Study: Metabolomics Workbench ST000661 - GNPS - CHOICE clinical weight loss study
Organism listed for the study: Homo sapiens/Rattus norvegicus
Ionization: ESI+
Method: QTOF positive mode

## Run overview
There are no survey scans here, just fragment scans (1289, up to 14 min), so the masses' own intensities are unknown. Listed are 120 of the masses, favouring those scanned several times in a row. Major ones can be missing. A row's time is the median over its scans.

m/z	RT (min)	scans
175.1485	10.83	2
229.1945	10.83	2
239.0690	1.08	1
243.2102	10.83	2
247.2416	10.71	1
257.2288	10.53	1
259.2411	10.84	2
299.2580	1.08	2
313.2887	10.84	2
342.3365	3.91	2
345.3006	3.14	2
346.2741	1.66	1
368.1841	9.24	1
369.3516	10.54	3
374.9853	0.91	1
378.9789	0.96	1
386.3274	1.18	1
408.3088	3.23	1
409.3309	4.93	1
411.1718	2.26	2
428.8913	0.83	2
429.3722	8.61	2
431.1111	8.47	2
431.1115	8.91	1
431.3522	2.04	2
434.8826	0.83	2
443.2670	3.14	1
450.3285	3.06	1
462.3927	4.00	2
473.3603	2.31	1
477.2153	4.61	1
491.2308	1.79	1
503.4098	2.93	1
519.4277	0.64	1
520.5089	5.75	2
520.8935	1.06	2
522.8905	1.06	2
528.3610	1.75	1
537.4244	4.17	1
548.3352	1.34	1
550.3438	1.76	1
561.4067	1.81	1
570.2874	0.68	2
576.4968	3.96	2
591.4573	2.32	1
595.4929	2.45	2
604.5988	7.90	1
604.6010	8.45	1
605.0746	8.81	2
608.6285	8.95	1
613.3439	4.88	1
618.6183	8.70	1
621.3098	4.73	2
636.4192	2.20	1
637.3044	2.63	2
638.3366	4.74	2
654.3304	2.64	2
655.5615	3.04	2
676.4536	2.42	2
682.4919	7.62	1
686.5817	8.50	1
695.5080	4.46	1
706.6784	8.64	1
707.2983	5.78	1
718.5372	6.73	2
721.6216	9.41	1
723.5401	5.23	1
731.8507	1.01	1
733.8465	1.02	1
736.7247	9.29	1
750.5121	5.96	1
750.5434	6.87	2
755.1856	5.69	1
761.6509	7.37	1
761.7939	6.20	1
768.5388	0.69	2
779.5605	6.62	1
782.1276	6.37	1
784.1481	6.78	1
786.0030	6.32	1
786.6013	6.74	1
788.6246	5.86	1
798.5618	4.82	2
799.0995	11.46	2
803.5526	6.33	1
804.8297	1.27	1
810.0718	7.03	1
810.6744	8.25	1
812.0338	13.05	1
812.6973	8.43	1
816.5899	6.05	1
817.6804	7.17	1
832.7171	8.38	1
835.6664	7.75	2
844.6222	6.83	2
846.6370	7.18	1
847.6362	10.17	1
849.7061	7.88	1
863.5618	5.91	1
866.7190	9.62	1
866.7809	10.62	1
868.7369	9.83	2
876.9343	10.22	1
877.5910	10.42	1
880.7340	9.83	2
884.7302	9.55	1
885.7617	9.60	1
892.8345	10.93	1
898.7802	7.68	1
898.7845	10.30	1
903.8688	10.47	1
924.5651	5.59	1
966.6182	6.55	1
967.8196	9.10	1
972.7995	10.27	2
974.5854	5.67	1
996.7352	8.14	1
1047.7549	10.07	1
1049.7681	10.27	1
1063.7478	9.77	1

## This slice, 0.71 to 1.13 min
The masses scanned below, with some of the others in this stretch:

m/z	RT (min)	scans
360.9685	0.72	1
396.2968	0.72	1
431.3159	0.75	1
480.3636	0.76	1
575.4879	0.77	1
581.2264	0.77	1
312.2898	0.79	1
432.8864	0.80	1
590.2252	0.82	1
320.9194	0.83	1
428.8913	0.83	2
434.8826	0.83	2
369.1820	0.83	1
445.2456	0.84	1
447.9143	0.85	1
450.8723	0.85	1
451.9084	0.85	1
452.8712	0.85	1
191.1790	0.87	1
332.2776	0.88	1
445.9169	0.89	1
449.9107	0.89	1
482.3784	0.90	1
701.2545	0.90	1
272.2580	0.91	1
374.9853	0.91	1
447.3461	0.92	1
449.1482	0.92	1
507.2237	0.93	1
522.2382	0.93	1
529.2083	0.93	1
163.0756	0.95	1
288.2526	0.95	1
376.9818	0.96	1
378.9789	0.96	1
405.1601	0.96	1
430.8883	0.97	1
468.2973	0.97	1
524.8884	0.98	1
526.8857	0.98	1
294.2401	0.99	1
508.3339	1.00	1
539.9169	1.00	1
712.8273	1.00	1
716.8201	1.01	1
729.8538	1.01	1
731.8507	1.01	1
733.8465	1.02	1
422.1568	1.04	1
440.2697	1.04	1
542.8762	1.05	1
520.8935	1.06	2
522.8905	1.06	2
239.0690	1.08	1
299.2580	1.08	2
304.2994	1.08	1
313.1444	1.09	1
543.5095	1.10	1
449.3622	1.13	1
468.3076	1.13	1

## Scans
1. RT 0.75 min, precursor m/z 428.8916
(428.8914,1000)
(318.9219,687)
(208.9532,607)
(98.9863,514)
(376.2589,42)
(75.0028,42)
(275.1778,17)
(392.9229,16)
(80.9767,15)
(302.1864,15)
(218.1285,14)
C9H15Cl6O4P, seen as [M+H]+. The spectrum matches Tris(1,3-dichloro-2-propyl) phosphate, O=P(OC(CCl)CCl)(OC(CCl)CCl)OC(CCl)CCl (MSI level 2).

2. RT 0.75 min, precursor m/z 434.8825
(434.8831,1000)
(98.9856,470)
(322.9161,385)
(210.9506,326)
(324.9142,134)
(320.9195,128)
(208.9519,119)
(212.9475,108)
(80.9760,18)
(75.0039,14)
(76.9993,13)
Reads as inorganic or metal-containing ion.

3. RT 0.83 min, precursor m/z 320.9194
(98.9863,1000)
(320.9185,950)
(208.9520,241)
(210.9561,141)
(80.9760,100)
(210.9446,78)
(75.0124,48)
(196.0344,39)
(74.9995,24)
Reads as inorganic or metal-containing ion.

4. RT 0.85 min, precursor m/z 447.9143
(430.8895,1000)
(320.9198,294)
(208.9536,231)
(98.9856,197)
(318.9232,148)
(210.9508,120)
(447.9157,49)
Reads as inorganic or metal-containing ion.

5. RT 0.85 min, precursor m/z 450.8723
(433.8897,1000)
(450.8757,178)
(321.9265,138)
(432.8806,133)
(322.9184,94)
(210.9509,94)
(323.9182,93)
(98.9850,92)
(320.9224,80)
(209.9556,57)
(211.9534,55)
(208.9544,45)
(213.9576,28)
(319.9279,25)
Comes out with scan 1, and the two masses fit one molecule, C9H15Cl6O4P, as [M+H]+ there and [M+Na]+ here. That would make the ion C9H15Cl6NaO4P+.

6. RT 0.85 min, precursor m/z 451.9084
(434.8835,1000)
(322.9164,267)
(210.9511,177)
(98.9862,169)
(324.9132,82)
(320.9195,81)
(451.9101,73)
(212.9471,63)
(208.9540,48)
Reads as inorganic or metal-containing ion.

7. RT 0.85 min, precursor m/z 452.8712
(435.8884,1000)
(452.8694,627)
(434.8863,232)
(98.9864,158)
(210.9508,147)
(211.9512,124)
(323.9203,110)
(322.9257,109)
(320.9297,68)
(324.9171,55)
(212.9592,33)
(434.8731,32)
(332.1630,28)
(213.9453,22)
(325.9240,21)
Reads as inorganic or metal-containing ion.

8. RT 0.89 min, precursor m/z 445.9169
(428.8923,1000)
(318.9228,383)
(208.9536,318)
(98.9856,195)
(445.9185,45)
Comes out with scan 1, and together they fit one molecule, C9H15Cl6O4P, as [M+H]+ there and [M+NH4]+ here. Mass differences fit NH3 to 428.8923. [M+NH4]+ of C9H15Cl6O4P, probably Tris(1,3-dichloro-2-propyl) phosphate, O=P(OC(CCl)CCl)(OC(CCl)CCl)OC(CCl)CCl. Class: Organic phosphoric acids and derivatives.
Possible structures for C9H15Cl6O4P [M+NH4]+ (probability):
- 0.74 Tris(1,3-dichloro-2-propyl) phosphate, O=P(OC(CCl)CCl)(OC(CCl)CCl)OC(CCl)CCl
- 0.07 tris(2,3-dichloropropyl) phosphate, O=P(OCC(Cl)CCl)(OCC(Cl)CCl)OCC(Cl)CCl
- 0.19 not listed

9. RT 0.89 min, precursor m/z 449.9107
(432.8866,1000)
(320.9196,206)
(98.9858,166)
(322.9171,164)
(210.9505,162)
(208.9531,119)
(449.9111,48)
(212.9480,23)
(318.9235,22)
Reads as inorganic or metal-containing ion.

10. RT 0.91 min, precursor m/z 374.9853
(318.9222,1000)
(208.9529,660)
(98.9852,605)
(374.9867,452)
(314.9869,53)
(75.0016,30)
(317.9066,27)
Reads as inorganic or metal-containing ion.

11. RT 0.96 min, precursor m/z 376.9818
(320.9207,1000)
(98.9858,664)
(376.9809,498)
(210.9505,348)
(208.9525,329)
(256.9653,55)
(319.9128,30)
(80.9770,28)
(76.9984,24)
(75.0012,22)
Reads as inorganic or metal-containing ion.

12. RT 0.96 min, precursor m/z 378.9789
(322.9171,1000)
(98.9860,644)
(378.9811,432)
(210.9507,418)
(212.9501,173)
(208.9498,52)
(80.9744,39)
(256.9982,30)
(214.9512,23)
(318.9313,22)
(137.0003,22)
Reads as inorganic or metal-containing ion.

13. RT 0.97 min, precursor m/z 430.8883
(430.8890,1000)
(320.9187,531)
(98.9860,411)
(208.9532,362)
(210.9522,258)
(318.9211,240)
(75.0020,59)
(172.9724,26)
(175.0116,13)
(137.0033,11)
Reads as inorganic or metal-containing ion.

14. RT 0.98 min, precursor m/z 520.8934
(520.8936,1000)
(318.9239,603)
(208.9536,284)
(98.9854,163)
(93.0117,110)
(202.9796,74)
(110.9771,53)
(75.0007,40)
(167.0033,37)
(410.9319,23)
Reads as inorganic or metal-containing ion.

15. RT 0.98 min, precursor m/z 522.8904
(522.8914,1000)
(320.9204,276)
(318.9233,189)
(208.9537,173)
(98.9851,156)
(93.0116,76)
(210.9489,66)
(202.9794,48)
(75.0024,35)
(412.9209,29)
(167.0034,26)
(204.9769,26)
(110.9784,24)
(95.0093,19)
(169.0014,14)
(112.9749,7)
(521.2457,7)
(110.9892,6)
Reads as inorganic or metal-containing ion.

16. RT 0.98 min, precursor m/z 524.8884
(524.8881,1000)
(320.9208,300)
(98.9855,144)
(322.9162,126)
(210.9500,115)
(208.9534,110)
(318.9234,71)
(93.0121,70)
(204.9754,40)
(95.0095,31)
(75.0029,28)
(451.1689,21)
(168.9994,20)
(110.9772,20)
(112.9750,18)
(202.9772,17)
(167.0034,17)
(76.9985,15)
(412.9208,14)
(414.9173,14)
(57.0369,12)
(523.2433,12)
Reads as inorganic or metal-containing ion.

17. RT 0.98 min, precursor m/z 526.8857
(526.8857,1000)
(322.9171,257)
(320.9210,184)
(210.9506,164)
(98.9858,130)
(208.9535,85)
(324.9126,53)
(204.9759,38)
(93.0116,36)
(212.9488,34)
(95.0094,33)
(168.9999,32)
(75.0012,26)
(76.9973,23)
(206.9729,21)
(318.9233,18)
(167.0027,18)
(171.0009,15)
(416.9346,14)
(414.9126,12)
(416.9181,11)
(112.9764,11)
Reads as inorganic or metal-containing ion.

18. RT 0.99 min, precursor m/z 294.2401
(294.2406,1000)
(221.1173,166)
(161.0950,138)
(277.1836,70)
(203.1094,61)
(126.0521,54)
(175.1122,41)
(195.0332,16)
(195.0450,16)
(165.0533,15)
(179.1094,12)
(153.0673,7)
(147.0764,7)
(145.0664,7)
Ion formula C16H33NNaO2+; adduct and structure open. Another ion of the same compound would help confirm this.

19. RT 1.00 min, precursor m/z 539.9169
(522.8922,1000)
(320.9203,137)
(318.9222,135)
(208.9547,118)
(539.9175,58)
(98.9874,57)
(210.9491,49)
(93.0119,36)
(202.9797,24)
Reads as inorganic or metal-containing ion.

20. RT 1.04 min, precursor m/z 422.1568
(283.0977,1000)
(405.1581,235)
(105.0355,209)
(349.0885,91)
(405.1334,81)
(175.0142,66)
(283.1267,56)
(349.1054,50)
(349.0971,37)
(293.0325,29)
Ion formula C24H24NO6+; adduct and structure open.

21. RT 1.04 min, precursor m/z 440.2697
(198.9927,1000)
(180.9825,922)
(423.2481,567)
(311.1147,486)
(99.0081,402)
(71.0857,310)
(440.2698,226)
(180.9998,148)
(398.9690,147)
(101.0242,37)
Small ions: 99.0081 C4H3O3+, 71.0857 C5H11+. Formula: undetermined. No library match.

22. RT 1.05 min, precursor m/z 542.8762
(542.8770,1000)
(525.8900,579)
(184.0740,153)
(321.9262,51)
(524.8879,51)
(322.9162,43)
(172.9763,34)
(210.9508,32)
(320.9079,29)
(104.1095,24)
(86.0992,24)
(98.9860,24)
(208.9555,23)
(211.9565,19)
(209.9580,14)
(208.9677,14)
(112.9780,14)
Reads as inorganic or metal-containing ion.

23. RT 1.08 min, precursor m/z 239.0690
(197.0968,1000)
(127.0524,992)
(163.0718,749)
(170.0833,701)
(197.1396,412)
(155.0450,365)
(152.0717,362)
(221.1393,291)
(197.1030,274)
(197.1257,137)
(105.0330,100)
Small ions: 152.0717 C8H10NO2+. Formula: undetermined. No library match.

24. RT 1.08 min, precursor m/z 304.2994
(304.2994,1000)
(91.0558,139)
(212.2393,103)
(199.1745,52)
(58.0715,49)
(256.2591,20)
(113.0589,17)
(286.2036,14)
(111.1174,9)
Ion formula C21H38N+; adduct and structure open. A better scan would help confirm this.

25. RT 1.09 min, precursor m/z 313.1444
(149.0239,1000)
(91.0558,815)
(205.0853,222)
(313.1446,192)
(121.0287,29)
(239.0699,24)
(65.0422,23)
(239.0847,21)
Ion formula C19H21O4+; adduct and structure open. A better scan would help confirm this.

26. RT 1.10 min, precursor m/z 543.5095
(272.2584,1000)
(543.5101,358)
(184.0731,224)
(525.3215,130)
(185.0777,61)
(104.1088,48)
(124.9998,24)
Best ion formula, uncertain: C32H67N2O4+.

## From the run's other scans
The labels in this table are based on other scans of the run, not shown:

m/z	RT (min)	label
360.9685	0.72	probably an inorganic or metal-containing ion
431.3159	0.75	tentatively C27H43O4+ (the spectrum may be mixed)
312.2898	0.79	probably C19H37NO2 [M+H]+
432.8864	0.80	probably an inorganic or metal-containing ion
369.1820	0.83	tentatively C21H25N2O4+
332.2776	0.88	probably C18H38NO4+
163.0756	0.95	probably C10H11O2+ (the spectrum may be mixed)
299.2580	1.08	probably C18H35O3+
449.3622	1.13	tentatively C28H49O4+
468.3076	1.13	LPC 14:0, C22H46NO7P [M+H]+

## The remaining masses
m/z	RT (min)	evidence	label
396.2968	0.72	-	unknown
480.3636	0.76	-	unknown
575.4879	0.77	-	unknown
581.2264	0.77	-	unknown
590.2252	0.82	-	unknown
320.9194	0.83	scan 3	probably an inorganic or metal-containing ion
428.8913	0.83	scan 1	putatively Tris(1,3-dichloro-2-propyl) phosphate, C9H15Cl6O4P [M+H]+, usually a lab contaminant
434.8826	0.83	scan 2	probably an inorganic or metal-containing ion
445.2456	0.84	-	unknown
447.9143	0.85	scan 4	probably an inorganic or metal-containing ion
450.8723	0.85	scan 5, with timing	probably [M+Na]+ of the molecule that gives 428.8913 (putatively Tris(1,3-dichloro-2-propyl) phosphate), usually a lab contaminant
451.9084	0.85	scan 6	probably an inorganic or metal-containing ion
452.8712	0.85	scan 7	probably an inorganic or metal-containing ion
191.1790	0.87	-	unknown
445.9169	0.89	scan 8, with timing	probably [M+NH4]+ of the molecule that gives 428.8913 (putatively Tris(1,3-dichloro-2-propyl) phosphate), usually a lab contaminant
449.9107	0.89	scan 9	probably an inorganic or metal-containing ion
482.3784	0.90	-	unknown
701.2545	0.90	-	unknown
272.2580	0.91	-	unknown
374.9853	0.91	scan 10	probably an inorganic or metal-containing ion
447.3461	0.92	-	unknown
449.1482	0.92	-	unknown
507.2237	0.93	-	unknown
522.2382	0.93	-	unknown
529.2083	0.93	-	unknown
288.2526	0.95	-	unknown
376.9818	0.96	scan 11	probably an inorganic or metal-containing ion
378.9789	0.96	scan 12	probably an inorganic or metal-containing ion
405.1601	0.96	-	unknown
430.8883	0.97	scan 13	probably an inorganic or metal-containing ion
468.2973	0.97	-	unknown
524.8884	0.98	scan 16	probably an inorganic or metal-containing ion
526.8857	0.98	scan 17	probably an inorganic or metal-containing ion
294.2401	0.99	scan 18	probably C16H33NNaO2+
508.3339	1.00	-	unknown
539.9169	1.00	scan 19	probably an inorganic or metal-containing ion
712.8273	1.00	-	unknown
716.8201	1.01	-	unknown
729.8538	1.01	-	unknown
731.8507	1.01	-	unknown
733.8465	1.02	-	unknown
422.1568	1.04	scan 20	C24H24NO6+
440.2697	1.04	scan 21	unknown
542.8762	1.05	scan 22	probably an inorganic or metal-containing ion
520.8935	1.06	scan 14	probably an inorganic or metal-containing ion
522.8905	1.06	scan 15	probably an inorganic or metal-containing ion
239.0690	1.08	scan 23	unknown
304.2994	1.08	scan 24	probably C21H38N+
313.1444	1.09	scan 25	probably C19H21O4+
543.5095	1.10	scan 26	tentatively C32H67N2O4+

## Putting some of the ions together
- At 0.83 min, 3 masses probably come from one molecule, putatively Tris(1,3-dichloro-2-propyl) phosphate (C9H15Cl6O4P), usually a lab contaminant: 428.8913 [M+H]+, 450.8723 [M+Na]+ and 445.9169 [M+NH4]+.